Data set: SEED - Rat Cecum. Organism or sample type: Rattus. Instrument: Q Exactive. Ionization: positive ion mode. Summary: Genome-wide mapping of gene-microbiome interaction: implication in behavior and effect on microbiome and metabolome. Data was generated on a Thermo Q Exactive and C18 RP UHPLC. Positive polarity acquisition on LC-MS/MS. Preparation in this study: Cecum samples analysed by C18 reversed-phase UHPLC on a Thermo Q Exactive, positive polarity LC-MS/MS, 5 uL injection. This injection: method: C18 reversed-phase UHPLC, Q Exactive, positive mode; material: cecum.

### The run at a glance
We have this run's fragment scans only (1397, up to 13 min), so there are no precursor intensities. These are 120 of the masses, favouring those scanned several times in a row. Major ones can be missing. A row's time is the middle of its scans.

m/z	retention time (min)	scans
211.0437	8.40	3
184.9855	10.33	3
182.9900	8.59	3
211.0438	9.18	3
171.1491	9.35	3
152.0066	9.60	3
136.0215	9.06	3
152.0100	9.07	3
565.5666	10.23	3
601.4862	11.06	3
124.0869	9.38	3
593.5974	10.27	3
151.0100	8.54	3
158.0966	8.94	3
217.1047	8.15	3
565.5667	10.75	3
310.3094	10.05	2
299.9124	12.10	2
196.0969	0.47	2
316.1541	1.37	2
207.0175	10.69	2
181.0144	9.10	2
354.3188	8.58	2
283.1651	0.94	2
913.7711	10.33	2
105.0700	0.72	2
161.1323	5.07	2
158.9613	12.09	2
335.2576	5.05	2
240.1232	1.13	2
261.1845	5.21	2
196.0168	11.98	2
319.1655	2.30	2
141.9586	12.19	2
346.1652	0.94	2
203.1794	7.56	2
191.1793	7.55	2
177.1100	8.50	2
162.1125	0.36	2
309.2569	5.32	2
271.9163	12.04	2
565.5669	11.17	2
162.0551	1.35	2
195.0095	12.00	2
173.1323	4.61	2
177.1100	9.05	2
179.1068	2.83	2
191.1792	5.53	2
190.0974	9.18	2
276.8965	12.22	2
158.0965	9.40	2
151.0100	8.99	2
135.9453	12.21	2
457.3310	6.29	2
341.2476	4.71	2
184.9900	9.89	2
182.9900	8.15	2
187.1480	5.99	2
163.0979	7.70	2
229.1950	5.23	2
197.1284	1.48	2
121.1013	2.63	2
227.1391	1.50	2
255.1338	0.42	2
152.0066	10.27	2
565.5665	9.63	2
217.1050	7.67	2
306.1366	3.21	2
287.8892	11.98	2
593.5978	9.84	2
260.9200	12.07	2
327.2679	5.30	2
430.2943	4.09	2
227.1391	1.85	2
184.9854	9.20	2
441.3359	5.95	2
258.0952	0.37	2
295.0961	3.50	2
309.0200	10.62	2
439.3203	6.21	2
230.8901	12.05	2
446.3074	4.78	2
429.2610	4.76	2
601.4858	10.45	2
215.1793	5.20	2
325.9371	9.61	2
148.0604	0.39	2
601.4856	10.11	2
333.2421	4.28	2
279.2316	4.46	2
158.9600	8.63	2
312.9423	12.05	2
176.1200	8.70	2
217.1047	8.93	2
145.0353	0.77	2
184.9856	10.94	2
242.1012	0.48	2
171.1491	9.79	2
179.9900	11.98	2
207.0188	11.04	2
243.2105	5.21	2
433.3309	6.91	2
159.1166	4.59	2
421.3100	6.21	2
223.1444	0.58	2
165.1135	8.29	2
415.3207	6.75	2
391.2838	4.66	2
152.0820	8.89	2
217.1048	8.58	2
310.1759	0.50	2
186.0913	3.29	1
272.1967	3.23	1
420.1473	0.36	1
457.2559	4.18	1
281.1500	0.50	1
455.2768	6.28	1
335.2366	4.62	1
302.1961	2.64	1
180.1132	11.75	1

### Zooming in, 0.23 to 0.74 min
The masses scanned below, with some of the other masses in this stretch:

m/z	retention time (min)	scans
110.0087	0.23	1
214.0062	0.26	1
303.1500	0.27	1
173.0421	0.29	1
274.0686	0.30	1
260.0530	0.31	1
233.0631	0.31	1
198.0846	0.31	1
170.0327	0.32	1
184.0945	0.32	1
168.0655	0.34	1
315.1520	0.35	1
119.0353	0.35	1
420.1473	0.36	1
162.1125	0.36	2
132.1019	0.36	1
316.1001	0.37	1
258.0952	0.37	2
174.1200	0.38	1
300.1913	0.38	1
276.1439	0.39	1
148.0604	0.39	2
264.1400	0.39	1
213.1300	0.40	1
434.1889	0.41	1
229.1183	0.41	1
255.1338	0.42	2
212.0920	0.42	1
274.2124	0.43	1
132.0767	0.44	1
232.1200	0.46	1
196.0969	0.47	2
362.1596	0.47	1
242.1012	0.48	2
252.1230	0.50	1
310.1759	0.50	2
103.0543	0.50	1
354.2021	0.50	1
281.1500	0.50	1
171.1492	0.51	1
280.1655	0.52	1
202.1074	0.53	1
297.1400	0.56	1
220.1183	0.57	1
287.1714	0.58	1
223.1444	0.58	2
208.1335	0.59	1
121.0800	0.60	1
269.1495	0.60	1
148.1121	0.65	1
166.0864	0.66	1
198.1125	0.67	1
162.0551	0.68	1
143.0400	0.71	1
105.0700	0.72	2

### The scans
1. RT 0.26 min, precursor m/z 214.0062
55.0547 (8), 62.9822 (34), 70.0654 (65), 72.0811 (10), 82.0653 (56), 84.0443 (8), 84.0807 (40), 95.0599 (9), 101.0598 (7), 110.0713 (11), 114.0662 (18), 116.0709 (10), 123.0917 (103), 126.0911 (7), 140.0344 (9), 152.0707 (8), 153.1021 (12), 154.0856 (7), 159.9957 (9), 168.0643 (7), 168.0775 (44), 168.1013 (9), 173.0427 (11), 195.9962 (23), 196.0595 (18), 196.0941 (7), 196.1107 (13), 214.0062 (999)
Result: Mass differences fit H2O to 195.9962. Low-mass fragments fit 140.0344 C6H6NO3+.

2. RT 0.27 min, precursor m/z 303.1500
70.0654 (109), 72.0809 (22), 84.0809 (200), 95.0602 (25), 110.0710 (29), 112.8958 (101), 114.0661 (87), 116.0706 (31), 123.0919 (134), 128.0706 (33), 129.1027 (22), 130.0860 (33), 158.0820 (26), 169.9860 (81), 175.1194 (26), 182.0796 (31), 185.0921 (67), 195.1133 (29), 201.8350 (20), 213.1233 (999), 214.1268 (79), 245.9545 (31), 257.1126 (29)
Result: Low-mass fragments fit 123.0919 C7H11N2+, 114.0661 C4H8N3O+, 84.0809 C5H10N+, 70.0654 C4H8N+. Often a marker: 84.0809 (lysine or pipecolate immonium); isomers are possible.

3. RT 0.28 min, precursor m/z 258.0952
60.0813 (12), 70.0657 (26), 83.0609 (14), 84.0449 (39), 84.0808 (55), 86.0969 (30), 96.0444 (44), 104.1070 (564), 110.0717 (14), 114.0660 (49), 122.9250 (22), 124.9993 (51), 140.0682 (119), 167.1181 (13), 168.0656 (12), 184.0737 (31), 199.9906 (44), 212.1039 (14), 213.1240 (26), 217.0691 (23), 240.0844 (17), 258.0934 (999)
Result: Tentative formulas, best first: C9H17NNaO6+ 0.29; C15H16NOS+ 0.10. Low-mass fragments fit 114.0660 C4H8N3O+, 104.1070 C5H14NO+, 96.0444 C5H6NO+, 86.0969 C5H12N+, 84.0808 C5H10N+, 84.0449 C4H6NO+. Often a marker: 104.1070 (choline); isomers are possible.

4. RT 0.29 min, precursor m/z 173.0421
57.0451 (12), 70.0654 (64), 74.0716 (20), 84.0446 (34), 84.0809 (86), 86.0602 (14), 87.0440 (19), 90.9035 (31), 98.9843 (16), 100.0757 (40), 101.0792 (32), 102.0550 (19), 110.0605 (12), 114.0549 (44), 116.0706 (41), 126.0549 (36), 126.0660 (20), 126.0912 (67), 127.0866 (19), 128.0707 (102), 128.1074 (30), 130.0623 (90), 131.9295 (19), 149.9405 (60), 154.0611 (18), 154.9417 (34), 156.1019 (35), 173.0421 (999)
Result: Low-mass fragments fit 87.0440 C4H7O2+, 57.0451 C2H5N2+.

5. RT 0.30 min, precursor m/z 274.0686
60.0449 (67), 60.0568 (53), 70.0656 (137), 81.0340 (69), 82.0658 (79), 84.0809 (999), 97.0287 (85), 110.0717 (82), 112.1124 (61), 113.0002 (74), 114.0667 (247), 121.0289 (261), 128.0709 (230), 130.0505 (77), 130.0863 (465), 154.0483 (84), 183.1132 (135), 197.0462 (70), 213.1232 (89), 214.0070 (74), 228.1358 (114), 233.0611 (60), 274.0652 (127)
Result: [M+K]+ of C9H17NO6; a weak lead is Methyl 2-acetamido-2-deoxy-glucopyranoside, COC1OC(CO)C(O)C(O)C1NC(C)=O or something close to it. This ion alone may not settle the call. Estimated probability 0.55.
Peak assignments:
- m/z 130.0863 C6H12NO2+ loss of C3H5KO4
- m/z 130.0505 C5H8NO3+ loss of C4H9KO3
- m/z 128.0709 C6H10NO2+ loss of C3H7KO4
- m/z 121.0289 C7H5O2+
- m/z 113.0002 C3H6KO2+ loss of C6H11NO4
- m/z 112.1124 C7H14N+ loss of C2H3KO6
- m/z 97.0287 C5H5O2+
- m/z 84.0809 C5H10N+ loss of C4H7KO6
- m/z 82.0658 C5H8N+ loss of C4H9KO6
- m/z 81.0340 C5H5O+
- m/z 70.0656 C4H8N+
- m/z 60.0449 C2H6NO+

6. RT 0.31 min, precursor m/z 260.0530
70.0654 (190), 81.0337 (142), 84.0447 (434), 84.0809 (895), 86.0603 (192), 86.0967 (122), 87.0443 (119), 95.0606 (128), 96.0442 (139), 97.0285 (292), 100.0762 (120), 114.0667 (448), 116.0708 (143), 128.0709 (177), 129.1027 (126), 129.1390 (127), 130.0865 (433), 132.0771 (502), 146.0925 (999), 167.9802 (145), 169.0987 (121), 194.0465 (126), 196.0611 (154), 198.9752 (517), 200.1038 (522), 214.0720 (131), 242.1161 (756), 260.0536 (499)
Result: Tentative composition C11H11NNaO5+. This ion alone may not settle the call.

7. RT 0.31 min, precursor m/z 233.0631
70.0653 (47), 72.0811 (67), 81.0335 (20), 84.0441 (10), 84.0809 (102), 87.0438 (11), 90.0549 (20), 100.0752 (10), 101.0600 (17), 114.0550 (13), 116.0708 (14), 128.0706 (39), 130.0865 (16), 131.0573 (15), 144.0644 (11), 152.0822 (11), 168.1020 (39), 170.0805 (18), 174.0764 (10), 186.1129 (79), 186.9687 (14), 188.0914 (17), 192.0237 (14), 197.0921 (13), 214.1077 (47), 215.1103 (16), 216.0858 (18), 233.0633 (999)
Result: Low-mass fragments fit 128.0706 C6H10NO2+, 114.0550 C5H8NO2+, 101.0600 C5H9O2+, 90.0549 C3H8NO2+, 87.0438 C4H7O2+, 84.0441 C4H6NO+, 81.0335 C5H5O+, 70.0653 C4H8N+. Often a marker: 70.0653 (proline immonium); isomers are possible.

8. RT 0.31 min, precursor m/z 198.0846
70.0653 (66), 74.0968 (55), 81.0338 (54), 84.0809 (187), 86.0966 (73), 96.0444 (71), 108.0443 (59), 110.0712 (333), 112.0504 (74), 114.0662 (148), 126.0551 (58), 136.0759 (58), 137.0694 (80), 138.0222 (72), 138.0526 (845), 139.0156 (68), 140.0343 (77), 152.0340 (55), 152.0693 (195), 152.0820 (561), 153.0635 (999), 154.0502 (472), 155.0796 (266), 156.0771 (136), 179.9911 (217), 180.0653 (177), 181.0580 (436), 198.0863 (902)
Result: Mass differences fit NH3 to 181.0580, HNCO to 155.0796, CH3NO to 153.0635. Low-mass fragments fit 114.0662 C4H8N3O+, 74.0968 C4H12N+, 70.0653 C4H8N+.

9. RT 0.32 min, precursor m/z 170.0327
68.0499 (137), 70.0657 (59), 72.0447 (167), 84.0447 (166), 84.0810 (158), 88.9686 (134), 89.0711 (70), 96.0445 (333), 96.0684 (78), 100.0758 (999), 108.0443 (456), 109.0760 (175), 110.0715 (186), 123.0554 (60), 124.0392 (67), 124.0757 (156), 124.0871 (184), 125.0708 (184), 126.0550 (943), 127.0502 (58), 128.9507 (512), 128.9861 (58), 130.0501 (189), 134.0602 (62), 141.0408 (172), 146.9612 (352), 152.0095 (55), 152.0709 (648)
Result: Reads as inorganic or metal-containing ion. A better scan would help confirm this. Estimated probability 0.78.

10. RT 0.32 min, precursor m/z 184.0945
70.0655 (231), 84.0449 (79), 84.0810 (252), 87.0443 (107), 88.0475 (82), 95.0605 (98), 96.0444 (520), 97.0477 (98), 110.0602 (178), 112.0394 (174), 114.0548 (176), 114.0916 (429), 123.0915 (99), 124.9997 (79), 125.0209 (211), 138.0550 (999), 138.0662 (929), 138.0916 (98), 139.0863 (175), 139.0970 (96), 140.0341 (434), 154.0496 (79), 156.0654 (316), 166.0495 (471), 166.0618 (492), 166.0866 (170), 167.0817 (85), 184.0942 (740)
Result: Tentative composition C7H15NNaO3+. A better scan would help confirm this.

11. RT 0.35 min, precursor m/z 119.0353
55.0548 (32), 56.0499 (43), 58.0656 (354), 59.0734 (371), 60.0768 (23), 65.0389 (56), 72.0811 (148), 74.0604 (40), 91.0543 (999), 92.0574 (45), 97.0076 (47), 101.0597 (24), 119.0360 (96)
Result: Composition C5H3N4+; not identified further. This ion alone may not settle the call.

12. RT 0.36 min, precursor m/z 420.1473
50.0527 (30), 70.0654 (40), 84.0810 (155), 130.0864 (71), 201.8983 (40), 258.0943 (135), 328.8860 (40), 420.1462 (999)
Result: Tentative composition C15H27NNaO11+. A better scan would help confirm this. Estimated probability 0.79.
Possible structures for C15H27NO11 [M+Na]+ (probability):
- 0.12 COC1OC(CO)C(O)C(OC2OC(CO)C(O)C(O)C2O)C1NC(C)=O
- 0.08 beta-Galp-(1->4)-GlcpNAc-OMe, COC1OC(CO)C(OC2OC(CO)C(O)C(O)C2O)C(O)C1NC(C)=O
- 0.05 COCC1OC(O)C(NC(C)=O)C(OC2OC(CO)C(O)C(O)C2O)C1O
- 0.04 C=C(N)COCC1OC(OC2(CO)OC(CO)C(O)C2O)C(O)C(O)C1O
- 0.71 something else
Peak assignments:
- m/z 420.1462 C15H27NNaO11+ (precursor)
- m/z 258.0943 C9H17NNaO6+ loss of C6H10O5
- m/z 130.0864 C6H12NO2+
- m/z 84.0810 C5H10N+
- m/z 70.0654 C4H8N+

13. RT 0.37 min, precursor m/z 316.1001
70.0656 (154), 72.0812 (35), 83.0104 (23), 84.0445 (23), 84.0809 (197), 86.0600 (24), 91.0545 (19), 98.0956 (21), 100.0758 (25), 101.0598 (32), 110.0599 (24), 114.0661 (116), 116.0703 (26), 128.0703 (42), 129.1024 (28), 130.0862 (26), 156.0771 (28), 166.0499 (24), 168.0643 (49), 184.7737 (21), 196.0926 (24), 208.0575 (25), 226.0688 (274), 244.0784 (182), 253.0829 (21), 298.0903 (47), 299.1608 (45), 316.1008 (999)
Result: [M+Na]+ of C11H19NO8, probably N-Acetylmuramic Acid, CC(=O)NC1C(O)OC(CO)C(O)C1OC(C)C(=O)O. Estimated probability 0.75. Class: Organooxygen compounds.
Possible structures for C11H19NO8 [M+Na]+ (probability):
- 0.86 N-Acetylmuramic Acid, CC(=O)NC1C(O)OC(CO)C(O)C1OC(C)C(=O)O
- 0.14 something else
Peak assignments:
- m/z 316.1008 C11H19NNaO8+ (precursor)
- m/z 298.0903 C11H17NNaO7+ loss of H2O
- m/z 244.0784 C8H15NNaO6+ loss of C3H4O2
- m/z 226.0688 C8H13NNaO5+ loss of C3H6O3
- m/z 208.0575 C8H11NNaO4+ loss of C3H8O4
- m/z 166.0499 C8H8NO3+
- m/z 130.0862 C6H12NO2+ loss of C5H7NaO6
- m/z 128.0703 C6H10NO2+ loss of C5H9NaO6
- m/z 110.0599 C6H8NO+
- m/z 101.0598 C5H9O2+
- m/z 100.0758 C5H10NO+
- m/z 98.0956 C6H12N+
- m/z 91.0545 C7H7+
- m/z 86.0600 C4H8NO+
- m/z 84.0809 C5H10N+
- m/z 84.0445 C4H6NO+
- m/z 83.0104 C2H4NaO2+
- m/z 72.0812 C4H10N+
- m/z 70.0656 C4H8N+

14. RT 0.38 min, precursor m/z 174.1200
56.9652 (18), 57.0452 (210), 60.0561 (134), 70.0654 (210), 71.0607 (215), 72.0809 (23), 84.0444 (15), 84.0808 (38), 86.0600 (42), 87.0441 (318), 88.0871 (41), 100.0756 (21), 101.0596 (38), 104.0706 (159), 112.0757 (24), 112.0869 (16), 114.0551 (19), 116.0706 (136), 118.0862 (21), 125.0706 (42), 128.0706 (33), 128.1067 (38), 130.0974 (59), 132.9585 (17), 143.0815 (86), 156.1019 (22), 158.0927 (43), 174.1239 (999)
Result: Unassigned.

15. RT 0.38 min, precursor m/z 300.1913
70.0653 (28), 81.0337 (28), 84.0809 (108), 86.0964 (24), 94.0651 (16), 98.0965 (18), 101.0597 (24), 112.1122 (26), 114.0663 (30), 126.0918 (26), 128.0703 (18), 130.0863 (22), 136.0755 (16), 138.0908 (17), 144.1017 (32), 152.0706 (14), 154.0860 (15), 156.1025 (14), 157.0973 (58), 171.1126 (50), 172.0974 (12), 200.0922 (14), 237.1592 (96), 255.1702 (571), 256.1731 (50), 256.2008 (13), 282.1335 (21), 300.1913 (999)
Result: Tentative composition C14H26N3O4+. This ion alone may not settle the call. Estimated probability 0.51.
Peak assignments:
- m/z 300.1913 C14H26N3O4+ (precursor)
- m/z 255.1702 C13H23N2O3+ loss of CH3NO
- m/z 237.1592 C13H21N2O2+ loss of CH5NO2
- m/z 171.1126 C8H15N2O2+ loss of C6H11NO2
- m/z 157.0973 C7H13N2O2+ loss of C7H13NO2
- m/z 144.1017 C7H14NO2+ loss of C7H12N2O2
- m/z 126.0918 C7H12NO+ loss of C7H14N2O3
- m/z 114.0663 C4H8N3O+ loss of C10H18O3
- m/z 112.1122 C7H14N+ loss of C7H12N2O4
- m/z 101.0597 C5H9O2+ loss of C9H17N3O2
- m/z 86.0964 C5H12N+
- m/z 84.0809 C5H10N+
- m/z 81.0337 C5H5O+
- m/z 70.0653 C4H8N+

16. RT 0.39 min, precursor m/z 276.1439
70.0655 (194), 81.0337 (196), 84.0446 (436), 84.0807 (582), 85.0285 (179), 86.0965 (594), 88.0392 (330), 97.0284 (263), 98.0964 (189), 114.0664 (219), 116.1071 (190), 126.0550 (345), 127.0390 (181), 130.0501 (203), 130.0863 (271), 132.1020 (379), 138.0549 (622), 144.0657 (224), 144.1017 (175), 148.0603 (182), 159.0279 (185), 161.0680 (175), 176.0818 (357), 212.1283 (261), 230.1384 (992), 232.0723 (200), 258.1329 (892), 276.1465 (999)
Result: Mass differences fit H2O to 258.1329, CH2O2 to 230.1384, CH2O2 + H2O to 212.1283, C6H10O4 to 130.0863. Low-mass fragments fit 144.1017 C7H14NO2+, 144.0657 C6H10NO3+, 132.1020 C6H14NO2+, 130.0863 C6H12NO2+, 130.0501 C5H8NO3+, 127.0390 C6H7O3+, 126.0550 C6H8NO2+, 116.1071 C6H14NO+, 114.0664 C4H8N3O+, 98.0964 C6H12N+, 97.0284 C5H5O2+, 88.0392 C3H6NO2+, 86.0965 C5H12N+, 85.0285 C4H5O2+, 84.0807 C5H10N+, 84.0446 C4H6NO+, 81.0337 C5H5O+, 70.0655 C4H8N+. Often a marker: 86.0965 (leucine or isoleucine immonium), 84.0807 (lysine or pipecolate immonium), 84.0446 (glutamate or glutamine fragment); isomers are possible.

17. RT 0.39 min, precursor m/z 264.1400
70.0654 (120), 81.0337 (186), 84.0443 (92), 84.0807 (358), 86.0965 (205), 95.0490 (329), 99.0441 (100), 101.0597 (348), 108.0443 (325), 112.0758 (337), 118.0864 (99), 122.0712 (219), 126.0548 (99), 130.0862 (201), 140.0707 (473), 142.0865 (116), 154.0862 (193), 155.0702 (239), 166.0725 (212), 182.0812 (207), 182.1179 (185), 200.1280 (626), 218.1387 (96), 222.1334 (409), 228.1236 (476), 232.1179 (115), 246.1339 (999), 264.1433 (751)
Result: Low-mass fragments fit 112.0758 C6H10NO+, 108.0443 C6H6NO+, 95.0490 C6H7O+, 86.0965 C5H12N+, 84.0807 C5H10N+, 84.0443 C4H6NO+, 81.0337 C5H5O+, 70.0654 C4H8N+. Often a marker: 86.0965 (leucine or isoleucine immonium), 84.0807 (lysine or pipecolate immonium); isomers are possible.

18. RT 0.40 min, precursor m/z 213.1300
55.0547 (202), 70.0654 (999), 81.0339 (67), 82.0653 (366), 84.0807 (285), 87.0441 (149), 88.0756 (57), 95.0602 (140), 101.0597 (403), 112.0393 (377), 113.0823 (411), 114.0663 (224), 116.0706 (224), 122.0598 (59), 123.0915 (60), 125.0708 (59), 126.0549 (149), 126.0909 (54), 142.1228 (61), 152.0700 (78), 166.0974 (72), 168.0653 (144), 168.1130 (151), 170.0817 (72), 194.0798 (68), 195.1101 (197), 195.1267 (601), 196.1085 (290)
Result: Low-mass fragments fit 81.0339 C5H5O+, 55.0547 C4H7+.

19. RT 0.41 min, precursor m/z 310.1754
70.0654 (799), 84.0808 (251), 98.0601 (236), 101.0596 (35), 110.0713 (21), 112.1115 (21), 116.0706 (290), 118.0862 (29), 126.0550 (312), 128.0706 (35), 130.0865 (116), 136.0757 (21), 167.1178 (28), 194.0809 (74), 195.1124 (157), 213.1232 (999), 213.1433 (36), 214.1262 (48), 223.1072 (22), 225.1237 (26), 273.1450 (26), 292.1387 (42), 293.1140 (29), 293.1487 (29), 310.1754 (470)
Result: [M+H]+ of C15H23N3O4; probably Pro-Pro-Pro, O=C(O)C1CCCN1C(=O)C1CCCN1C(=O)C1CCCN1 or a near isomer. Estimated probability 0.77. Class: Polypeptides.
Peak assignments:
- m/z 310.1754 C15H24N3O4+ (precursor)
- m/z 213.1232 C10H17N2O3+ loss of C5H7NO
- m/z 195.1124 C10H15N2O2+ loss of C5H9NO2
- m/z 194.0809 C10H12NO3+ loss of C5H12N2O
- m/z 130.0865 C6H12NO2+ loss of C9H12N2O2
- m/z 126.0550 C6H8NO2+ loss of C9H16N2O2
- m/z 116.0706 C5H10NO2+ loss of C10H14N2O2
- m/z 98.0601 C5H8NO+
- m/z 84.0808 C5H10N+
- m/z 70.0654 C4H8N+

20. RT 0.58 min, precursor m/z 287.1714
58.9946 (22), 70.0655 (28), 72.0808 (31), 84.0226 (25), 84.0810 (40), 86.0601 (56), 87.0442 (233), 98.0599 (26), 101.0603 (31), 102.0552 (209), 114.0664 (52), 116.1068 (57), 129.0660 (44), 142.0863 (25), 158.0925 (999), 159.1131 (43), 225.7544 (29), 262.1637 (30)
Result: Tentative composition C12H23N4O4+. This ion alone may not settle the call. Estimated probability 0.80.
Peak assignments:
- m/z 159.1131 C7H15N2O2+ loss of C5H8N2O2
- m/z 158.0925 C6H12N3O2+ loss of C6H11NO2
- m/z 129.0660 C5H9N2O2+ loss of C7H14N2O2
- m/z 116.1068 C6H14NO+ loss of C6H9N3O3
- m/z 114.0664 C4H8N3O+ loss of C8H15NO3
- m/z 102.0552 C4H8NO2+ loss of C8H15N3O2
- m/z 87.0442 C4H7O2+
- m/z 86.0601 C4H8NO+

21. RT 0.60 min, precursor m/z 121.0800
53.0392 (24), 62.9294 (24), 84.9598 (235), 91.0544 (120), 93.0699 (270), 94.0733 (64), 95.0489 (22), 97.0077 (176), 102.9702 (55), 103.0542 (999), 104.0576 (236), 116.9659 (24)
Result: Unknown.

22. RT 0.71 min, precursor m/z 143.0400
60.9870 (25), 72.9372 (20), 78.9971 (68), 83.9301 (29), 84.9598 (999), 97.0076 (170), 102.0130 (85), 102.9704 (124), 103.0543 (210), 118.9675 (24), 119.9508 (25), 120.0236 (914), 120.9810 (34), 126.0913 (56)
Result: Not annotated.

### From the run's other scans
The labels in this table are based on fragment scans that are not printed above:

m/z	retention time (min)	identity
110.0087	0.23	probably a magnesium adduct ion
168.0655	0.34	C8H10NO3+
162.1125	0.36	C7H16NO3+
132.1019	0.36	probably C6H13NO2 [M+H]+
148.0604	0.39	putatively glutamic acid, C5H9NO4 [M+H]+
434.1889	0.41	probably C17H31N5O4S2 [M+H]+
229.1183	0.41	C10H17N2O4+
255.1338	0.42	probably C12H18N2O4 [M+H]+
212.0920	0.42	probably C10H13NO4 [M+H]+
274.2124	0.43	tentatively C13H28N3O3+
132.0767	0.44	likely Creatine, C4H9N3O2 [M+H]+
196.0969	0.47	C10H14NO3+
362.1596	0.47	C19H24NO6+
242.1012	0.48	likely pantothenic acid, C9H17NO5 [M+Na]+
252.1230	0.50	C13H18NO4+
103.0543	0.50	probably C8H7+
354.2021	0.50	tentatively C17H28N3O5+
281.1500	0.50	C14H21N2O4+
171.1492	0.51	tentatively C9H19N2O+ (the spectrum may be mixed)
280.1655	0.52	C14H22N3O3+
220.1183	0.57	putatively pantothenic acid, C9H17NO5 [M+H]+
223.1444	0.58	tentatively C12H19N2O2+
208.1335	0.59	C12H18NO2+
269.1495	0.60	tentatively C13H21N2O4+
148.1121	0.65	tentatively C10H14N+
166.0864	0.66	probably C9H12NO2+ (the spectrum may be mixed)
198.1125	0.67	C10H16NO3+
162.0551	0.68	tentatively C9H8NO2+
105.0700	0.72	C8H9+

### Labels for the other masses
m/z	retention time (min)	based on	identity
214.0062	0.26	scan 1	unknown
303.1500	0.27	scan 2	unknown
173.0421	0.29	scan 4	unknown
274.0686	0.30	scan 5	tentatively Methyl 2-acetamido-2-deoxy-glucopyranoside or an isomer, C9H17NO6 [M+K]+
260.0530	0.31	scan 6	tentatively C11H11NNaO5+
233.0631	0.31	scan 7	unknown
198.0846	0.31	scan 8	unknown
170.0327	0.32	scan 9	probably an inorganic or metal-containing ion
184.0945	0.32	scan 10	tentatively C7H15NNaO3+
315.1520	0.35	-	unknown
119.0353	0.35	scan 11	probably C5H3N4+
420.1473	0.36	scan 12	tentatively C15H27NNaO11+
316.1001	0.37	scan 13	likely N-Acetylmuramic Acid, C11H19NO8 [M+Na]+
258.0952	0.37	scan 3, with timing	probably [M+Na]+ of the molecule that gives 274.0686 (tentatively Methyl 2-acetamido-2-deoxy-glucopyranoside or an isomer)
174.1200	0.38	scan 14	unknown
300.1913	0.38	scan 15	tentatively C14H26N3O4+
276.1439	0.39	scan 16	unknown
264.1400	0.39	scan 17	unknown
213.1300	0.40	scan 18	unknown
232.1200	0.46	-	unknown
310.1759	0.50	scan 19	likely Pro-Pro-Pro or an isomer, C15H23N3O4 [M+H]+
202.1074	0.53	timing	probably [M+H-H2O]+ of the molecule that gives 220.1183 (putatively pantothenic acid)
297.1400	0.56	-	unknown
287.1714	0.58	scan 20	tentatively C12H23N4O4+
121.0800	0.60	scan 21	unknown
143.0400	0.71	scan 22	unknown

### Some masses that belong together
- At 0.30 min, 2 masses probably come from one molecule, tentatively Methyl 2-acetamido-2-deoxy-glucopyranoside or an isomer (C9H17NO6): 274.0686 [M+K]+ and 258.0952 [M+Na]+.
- At 0.57 min, 2 masses probably come from one molecule, putatively pantothenic acid (C9H17NO5): 220.1183 [M+H]+ and 202.1074 [M+H-H2O]+.